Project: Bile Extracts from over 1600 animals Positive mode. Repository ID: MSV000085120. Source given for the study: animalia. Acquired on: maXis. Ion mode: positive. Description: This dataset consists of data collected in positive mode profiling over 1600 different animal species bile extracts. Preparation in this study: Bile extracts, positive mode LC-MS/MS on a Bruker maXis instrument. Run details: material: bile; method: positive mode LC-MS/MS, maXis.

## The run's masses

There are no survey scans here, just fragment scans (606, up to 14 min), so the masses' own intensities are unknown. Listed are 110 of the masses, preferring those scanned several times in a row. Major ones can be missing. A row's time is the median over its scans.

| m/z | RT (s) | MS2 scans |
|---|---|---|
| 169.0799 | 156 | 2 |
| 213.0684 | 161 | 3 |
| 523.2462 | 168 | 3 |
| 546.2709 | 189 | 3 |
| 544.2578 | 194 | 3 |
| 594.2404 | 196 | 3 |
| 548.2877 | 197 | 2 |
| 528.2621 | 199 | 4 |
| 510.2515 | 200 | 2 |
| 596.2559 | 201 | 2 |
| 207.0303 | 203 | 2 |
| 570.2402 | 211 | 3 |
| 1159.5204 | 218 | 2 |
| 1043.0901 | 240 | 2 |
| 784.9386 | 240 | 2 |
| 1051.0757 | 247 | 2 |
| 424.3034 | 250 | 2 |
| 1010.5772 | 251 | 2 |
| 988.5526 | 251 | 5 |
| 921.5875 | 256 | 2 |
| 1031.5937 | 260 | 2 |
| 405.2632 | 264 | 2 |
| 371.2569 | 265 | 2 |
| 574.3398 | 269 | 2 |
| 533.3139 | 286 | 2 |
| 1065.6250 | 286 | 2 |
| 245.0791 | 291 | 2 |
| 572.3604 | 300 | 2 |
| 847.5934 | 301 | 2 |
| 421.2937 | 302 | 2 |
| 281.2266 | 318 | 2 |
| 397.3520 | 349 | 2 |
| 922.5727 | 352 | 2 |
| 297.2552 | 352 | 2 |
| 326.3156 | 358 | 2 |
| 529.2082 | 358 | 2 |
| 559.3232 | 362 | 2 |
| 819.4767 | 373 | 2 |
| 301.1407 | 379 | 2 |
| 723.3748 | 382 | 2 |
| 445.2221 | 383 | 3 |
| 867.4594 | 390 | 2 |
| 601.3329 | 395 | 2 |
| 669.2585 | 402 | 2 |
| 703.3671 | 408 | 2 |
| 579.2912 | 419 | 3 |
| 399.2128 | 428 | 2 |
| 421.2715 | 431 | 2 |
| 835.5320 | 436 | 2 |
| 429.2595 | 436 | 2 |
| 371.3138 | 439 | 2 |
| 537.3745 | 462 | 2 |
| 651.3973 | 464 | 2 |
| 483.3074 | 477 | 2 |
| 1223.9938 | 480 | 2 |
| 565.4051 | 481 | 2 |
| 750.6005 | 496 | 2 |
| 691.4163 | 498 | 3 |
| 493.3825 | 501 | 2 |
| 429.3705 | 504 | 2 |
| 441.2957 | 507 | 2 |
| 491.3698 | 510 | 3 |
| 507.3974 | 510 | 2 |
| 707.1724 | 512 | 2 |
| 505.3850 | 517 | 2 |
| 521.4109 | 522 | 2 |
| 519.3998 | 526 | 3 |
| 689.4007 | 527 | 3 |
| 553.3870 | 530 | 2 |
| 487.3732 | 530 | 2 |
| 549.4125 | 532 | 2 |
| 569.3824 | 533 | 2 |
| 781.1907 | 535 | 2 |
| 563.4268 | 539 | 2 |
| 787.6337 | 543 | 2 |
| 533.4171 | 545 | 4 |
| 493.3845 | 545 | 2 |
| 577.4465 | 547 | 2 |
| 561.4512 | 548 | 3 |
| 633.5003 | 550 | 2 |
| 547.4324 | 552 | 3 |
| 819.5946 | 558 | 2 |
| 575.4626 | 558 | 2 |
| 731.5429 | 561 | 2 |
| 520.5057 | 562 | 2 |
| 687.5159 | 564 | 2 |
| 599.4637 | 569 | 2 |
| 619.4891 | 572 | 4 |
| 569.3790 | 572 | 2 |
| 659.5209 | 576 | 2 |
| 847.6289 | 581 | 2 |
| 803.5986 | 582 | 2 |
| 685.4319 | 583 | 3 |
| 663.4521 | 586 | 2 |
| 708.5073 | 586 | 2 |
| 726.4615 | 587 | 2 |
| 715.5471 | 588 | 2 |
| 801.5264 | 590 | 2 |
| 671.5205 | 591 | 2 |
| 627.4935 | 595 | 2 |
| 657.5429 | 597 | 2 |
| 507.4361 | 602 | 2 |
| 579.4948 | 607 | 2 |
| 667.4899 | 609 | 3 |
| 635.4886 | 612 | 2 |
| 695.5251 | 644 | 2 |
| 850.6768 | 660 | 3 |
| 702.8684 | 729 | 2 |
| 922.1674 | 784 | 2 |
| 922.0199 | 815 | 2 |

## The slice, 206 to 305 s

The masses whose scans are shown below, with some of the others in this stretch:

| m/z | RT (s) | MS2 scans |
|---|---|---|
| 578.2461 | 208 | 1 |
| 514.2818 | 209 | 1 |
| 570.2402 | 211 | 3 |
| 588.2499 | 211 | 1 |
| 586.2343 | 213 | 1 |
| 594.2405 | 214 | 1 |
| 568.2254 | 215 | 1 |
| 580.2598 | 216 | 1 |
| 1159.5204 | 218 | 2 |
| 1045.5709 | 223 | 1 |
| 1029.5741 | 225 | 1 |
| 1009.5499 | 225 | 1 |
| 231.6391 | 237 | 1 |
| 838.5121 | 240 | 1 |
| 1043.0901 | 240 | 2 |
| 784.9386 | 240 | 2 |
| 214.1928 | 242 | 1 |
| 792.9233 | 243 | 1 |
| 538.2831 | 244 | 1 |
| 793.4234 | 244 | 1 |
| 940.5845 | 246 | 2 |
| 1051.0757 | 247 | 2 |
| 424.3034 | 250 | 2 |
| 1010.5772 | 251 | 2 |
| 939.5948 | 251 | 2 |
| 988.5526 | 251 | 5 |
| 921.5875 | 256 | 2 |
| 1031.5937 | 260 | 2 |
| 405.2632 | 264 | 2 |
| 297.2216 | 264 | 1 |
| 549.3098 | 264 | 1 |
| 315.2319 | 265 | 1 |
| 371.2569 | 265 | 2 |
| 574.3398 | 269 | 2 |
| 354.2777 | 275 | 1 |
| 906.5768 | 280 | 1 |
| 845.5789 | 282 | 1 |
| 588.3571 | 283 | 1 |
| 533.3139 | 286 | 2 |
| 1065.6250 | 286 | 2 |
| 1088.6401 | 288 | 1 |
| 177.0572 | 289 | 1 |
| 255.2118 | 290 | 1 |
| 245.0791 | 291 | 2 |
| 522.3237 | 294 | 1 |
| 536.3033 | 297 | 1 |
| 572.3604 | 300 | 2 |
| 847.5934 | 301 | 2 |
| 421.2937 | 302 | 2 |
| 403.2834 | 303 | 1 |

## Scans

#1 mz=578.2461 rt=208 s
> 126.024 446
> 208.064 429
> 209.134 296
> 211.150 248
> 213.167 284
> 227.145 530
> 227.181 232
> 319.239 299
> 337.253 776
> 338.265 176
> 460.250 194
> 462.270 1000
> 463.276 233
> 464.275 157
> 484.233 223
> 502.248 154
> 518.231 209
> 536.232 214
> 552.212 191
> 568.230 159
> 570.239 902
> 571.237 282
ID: Best ion formula, uncertain: C26H44NO9S2+.

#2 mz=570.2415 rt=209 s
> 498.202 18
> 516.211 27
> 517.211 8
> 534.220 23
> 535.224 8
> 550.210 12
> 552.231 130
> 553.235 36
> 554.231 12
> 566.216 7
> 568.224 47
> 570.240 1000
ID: Neutral losses: H2O to 552.231, 2 H2O to 534.220, 3 H2O to 516.211. No confident formula. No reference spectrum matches.

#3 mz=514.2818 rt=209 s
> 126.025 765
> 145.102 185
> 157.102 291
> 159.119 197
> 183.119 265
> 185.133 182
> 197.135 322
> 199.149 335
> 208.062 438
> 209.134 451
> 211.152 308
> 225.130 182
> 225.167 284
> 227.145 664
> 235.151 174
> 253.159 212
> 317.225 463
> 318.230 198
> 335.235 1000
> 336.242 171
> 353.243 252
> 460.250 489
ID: Composition C26H44NO7S+; not identified further.
Assigned peaks: 460.250 C26H38NO4S+ loss of 3 H2O; 317.225 C24H29+; 253.159 C18H21O+; 235.151 C15H23S+; 225.167 C14H25S+; 225.130 C13H21OS+; 211.152 C13H23S+; 209.134 C16H17+; 199.149 C15H19+; 197.135 C12H21S+; 185.133 C14H17+; 183.119 C11H19S+; 145.102 C11H13+

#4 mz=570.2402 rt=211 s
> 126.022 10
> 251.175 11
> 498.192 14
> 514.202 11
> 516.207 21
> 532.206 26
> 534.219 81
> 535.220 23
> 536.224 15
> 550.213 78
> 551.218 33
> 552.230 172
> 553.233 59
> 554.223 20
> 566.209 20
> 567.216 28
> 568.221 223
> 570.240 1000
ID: Precursor ion composition C26H30F2N9O4+; no structure assigned.
Assigned peaks: 570.240 C26H30F2N9O4+ precursor; 552.230 C26H28F2N9O3+ loss of H2O; 534.219 C26H26F2N9O2+ loss of 2 H2O; 516.207 C26H24F2N9O+ loss of 3 H2O; 514.202 C24H26F2N7O4+ loss of C2H4N2

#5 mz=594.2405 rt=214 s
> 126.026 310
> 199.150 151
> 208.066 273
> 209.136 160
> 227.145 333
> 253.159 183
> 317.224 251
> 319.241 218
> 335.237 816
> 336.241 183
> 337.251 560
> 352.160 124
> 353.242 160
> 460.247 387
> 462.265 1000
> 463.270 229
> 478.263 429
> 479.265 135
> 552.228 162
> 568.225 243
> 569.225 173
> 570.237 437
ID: Best ion formula, uncertain: C26H44NO10S2+.
Assigned peaks: 568.225 C24H42NO10S2+ loss of C2H2; 552.228 C24H42NO9S2+ loss of C2H2O; 460.247 C23H40O7S+•; 337.251 C24H33O+; 335.237 C24H31O+; 319.241 C24H31+; 253.159 C18H21O+; 209.136 C13H21S+

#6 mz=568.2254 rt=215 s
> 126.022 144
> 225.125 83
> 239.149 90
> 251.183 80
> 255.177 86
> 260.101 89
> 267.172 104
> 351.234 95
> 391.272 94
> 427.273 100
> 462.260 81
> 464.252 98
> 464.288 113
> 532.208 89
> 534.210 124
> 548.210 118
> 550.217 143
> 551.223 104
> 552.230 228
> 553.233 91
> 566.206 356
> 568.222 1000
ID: Neutral losses: H2O to 550.217, 2 H2O to 532.208. No confident formula. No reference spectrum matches.

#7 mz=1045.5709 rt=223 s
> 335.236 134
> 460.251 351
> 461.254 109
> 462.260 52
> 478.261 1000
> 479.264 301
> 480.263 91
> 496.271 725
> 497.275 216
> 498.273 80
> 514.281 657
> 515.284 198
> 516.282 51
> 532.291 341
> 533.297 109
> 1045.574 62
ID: Best ion formula, uncertain: C52H89N2O15S2+. Another ion of the same compound would help confirm this.

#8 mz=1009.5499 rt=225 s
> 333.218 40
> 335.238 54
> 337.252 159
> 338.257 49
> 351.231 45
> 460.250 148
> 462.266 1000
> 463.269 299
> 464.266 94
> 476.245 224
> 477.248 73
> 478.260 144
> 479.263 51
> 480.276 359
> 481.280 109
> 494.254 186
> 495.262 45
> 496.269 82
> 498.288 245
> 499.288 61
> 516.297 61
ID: Best ion formula, uncertain: C52H85N2O13S2+. Another ion of the same compound would help confirm this.
Assigned peaks: 333.218 C19H29N2O3+

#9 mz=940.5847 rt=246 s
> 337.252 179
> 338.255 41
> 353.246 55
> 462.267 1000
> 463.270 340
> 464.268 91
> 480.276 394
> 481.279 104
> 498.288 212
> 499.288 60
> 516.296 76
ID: Best ion formula, uncertain: C52H82N3O12+. Another ion of the same compound would help confirm this.
Assigned peaks: 516.296 C29H42NO7+; 480.276 C29H38NO5+; 464.268 C31H34N3O+; 337.252 C24H33O+

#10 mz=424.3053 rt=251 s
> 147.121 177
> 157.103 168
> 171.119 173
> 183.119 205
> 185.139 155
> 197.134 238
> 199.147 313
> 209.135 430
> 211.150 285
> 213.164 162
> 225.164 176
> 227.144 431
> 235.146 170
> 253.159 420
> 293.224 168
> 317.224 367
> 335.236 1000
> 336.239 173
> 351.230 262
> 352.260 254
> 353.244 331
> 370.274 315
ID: Best ion formula, uncertain: C24H42NO5+. Another ion of the same compound would help confirm this.

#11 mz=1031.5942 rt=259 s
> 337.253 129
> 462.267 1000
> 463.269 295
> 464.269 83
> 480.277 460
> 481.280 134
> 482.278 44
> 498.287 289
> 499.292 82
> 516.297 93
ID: Composition C52H91N2O14S2+; not identified further.

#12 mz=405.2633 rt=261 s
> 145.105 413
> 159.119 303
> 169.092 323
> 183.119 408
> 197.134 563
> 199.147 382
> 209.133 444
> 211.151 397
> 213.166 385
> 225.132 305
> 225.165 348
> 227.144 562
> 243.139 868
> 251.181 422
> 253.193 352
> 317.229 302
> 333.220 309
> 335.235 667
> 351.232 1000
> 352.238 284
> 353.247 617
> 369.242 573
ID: Composition C24H37O5+; not identified further. A better scan would help confirm this.

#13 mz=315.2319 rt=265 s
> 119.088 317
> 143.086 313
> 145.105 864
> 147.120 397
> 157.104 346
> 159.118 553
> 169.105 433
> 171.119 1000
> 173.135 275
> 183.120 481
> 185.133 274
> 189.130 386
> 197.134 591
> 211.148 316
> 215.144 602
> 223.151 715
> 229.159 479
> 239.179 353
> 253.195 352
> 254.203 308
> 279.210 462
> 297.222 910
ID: Composition C21H31O2+; not identified further. Some main peaks are unassigned, so the spectrum may be mixed.

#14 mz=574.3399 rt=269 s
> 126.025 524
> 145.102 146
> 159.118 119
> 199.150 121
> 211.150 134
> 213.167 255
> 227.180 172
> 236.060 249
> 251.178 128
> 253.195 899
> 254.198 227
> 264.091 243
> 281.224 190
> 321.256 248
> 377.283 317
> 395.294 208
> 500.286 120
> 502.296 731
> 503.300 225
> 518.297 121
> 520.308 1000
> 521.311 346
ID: C29H51NO8S, [M+H]+, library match (level 2). SMILES CC(CCC(O)C(C)C(=O)NCCS(=O)(=O)O)C1CCC2C3C(O)CC4CC(O)CCC4(C)C3CC(O)C12C.
Assigned peaks: 520.308 C29H46NO5S+ loss of 3 H2O; 395.294 C27H39O2+; 377.283 C27H37O+; 264.091 C10H18NO5S+; 253.195 C19H25+; 236.060 C8H14NO5S+; 227.180 C17H23+; 213.167 C13H25S+

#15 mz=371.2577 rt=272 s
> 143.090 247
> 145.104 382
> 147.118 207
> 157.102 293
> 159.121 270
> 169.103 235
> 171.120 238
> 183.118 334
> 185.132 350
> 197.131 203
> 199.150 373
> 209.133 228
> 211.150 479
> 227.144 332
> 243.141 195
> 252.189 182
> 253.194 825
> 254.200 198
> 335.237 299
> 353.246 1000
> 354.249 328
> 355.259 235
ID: Composition C24H35O3+; not identified further. A better scan would help confirm this.

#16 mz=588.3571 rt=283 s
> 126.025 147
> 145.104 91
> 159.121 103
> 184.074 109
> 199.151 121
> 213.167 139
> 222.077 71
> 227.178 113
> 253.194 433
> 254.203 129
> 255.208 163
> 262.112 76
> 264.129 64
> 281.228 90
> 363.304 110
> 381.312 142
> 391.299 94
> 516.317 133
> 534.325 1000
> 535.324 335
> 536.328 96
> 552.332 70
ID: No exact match. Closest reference: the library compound, CC(CCC(O)C(C)C(=O)NCCS(=O)(=O)O)C1CCC2C3C(O)CC4CC(O)CCC4(C)C3CC(O)C12C ([M+H]+ 574.3408), shifted by +14.0157 (+CH2). So [M+H]+ of C30H53NO8S. The link is tentative.
Assigned peaks: 534.325 C30H48NO5S+ loss of 3 H2O; 516.317 C30H46NO4S+; 391.299 C28H39O+; 363.304 C27H39+; 281.228 C21H29+; 262.112 C11H20NO4S+; 254.203 C19H26+•; 253.194 C19H25+; 227.178 C17H23+; 213.167 C13H25S+; 199.151 C12H23S+; 159.121 C9H19S+

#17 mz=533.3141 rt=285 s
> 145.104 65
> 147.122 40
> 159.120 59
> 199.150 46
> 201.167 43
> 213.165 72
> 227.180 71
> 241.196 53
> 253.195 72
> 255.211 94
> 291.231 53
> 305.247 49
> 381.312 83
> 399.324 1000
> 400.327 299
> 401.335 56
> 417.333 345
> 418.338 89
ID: Composition C27H49O8S+; not identified further. Some main peaks are unassigned, so the spectrum may be mixed.

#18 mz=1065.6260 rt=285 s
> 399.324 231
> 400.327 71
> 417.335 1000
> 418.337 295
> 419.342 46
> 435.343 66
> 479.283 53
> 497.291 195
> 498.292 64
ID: Composition C54H97O16S2+; not identified further.
Assigned peaks: 417.335 C27H45O3+; 399.324 C27H43O2+
Structure candidates for C27H48O8S [2M+H]+, most likely first: 5b-Cyprinol sulfate, CC(CCCC(CO)COS(=O)(=O)O)C1CCC2C3C(O)CC4CC(O)CCC4(C)C3CC(O)C12C, p=24%; CC(CCCC(CO)COS(=O)(=O)O)C1CCC2C3C(O)CC4CC(O)CCC4(C)C3C(O)CC12C, p=7%; CC(CCCC(C)(O)COS(=O)(=O)O)C1CCC2C3C(O)CC4CC(O)CCC4(C)C3CC(O)C12C, p=3%; something else, p=66%

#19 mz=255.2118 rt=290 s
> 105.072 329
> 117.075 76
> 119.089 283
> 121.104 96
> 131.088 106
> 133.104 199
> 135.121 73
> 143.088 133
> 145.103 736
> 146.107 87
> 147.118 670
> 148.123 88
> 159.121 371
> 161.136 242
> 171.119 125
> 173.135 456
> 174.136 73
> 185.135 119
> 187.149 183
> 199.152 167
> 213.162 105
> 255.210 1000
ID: Composition C19H27+; not identified further. May be an in-source fragment. Some main peaks are unassigned, so the spectrum may be mixed.

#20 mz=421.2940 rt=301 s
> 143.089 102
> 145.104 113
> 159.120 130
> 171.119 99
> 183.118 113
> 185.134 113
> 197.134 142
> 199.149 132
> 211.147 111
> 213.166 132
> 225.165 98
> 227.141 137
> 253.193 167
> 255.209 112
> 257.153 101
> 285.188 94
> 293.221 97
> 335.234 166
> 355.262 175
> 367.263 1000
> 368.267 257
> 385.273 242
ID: Composition C25H41O5+; not identified further.
Assigned peaks: 385.273 C25H37O3+ loss of 2 H2O; 367.263 C25H35O2+ loss of 3 H2O; 355.262 C24H35O2+; 225.165 C17H21+; 211.147 C16H19+; 199.149 C15H19+; 183.118 C14H15+
Structure candidates, most likely first: COC(=O)CCC(C)C1CCC2C3C(=O)CC4CC(O)CCC4(C)C3CC(O)C12C as [M+H]+, p=8%; COC(=O)CCC(CO)C1CCC2C3C(O)CC4CC(O)CCC4(C)C3CC(O)C12C as [M+H-H2O]+ (in silico), p=4%; something else, p=88%

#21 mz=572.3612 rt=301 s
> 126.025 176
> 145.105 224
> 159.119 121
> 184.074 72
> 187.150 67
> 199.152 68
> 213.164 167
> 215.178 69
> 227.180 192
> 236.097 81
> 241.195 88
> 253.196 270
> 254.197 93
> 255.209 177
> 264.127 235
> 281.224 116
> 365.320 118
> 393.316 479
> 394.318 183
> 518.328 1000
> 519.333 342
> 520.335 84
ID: C30H54NO7S+; most likely C30H53NO7S as [M+H]+. No structure assigned.
Assigned peaks: 393.316 C28H41O+; 365.320 C27H41+; 264.127 C11H22NO4S+; 253.196 C19H25+; 241.195 C18H25+; 227.180 C17H23+; 213.164 C16H21+; 199.152 C12H23S+; 145.105 C8H17S+
Structure candidates for C30H53NO7S [M+H]+, most likely first: CC(CCC(C)C1CCC2C3C(O)CC4CC(O)CCC4(C)C3CC(O)C12C)C(C)C(=O)NCCS(=O)(=O)O (in silico), p=11%; CC(C)C(CCC(C)C1CCC2C3C(O)CC4CC(O)CCC4(C)C3CC(O)C12C)C(=O)NCCS(=O)(=O)O (in silico), p=3%; something else, p=86%

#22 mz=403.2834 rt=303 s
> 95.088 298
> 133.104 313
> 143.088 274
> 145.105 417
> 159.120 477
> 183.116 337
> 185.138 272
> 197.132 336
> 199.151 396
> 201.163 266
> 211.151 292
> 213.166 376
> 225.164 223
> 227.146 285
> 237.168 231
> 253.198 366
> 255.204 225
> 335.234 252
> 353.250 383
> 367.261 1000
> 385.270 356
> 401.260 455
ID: Composition C25H39O4+; not identified further. Some main peaks are unassigned, so the spectrum may be mixed.

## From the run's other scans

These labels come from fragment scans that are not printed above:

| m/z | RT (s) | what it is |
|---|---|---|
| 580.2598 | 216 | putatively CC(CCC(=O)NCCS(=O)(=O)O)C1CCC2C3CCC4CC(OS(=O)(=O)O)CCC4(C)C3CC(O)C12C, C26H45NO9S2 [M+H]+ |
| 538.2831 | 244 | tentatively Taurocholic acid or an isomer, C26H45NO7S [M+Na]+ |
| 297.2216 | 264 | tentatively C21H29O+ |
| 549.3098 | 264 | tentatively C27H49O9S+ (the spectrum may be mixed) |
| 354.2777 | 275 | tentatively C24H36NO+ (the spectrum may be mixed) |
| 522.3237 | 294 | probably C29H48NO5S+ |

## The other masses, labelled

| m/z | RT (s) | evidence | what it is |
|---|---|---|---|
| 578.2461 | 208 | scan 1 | tentatively C26H44NO9S2+ |
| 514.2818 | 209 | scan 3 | C26H44NO7S+ |
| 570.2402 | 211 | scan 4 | C26H30F2N9O4+ |
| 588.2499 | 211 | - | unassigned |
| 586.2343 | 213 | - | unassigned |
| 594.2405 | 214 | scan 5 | tentatively C26H44NO10S2+ |
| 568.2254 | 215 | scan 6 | unassigned |
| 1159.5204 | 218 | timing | probably [2M+H]+ of the molecule that gives 580.2598 (C26H45NO9S2) |
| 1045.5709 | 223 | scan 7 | tentatively C52H89N2O15S2+ |
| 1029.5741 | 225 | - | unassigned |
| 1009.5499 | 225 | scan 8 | tentatively C52H85N2O13S2+ |
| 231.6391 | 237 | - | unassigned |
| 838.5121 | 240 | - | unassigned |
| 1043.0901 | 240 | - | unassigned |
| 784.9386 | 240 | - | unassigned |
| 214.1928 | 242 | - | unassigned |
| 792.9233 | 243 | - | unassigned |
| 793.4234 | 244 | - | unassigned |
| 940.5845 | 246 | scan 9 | tentatively C52H82N3O12+ |
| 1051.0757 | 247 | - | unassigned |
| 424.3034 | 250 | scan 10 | tentatively C24H42NO5+ |
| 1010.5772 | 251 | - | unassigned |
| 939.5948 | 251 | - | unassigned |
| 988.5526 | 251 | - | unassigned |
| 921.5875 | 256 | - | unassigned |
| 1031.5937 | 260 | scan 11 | C52H91N2O14S2+ |
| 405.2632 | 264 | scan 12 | probably C24H37O5+ |
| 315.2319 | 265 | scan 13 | probably C21H31O2+ (the spectrum may be mixed) |
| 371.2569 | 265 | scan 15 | probably C24H35O3+ |
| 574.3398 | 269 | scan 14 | putatively CC(CCC(O)C(C)C(=O)NCCS(=O)(=O)O)C1CCC2C3C(O)CC4CC(O)CCC4(C)C3CC(O)C12C, C29H51NO8S [M+H]+ |
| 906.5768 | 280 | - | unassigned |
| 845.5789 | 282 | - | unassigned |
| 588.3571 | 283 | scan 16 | probably C30H53NO8S [M+H]+ |
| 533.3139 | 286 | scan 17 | probably C27H49O8S+ (the spectrum may be mixed) |
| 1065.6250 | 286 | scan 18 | C54H97O16S2+ |
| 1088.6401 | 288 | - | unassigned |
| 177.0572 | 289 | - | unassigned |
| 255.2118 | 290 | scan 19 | probably C19H27+ (the spectrum may be mixed) |
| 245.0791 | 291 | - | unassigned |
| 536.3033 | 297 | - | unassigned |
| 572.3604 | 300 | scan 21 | probably C30H53NO7S [M+H]+ |
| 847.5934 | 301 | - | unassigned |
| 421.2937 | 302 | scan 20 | C25H41O5+ |
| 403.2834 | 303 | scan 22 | probably C25H39O4+ (the spectrum may be mixed) |

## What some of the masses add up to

- At 216 s, 2 masses probably come from one molecule, putatively CC(CCC(=O)NCCS(=O)(=O)O)C1CCC2C3CCC4CC(OS(=O)(=O)O)CCC4(C)C3CC(O)C12C (C26H45NO9S2): 580.2598 [M+H]+ and 1159.5204 [2M+H]+.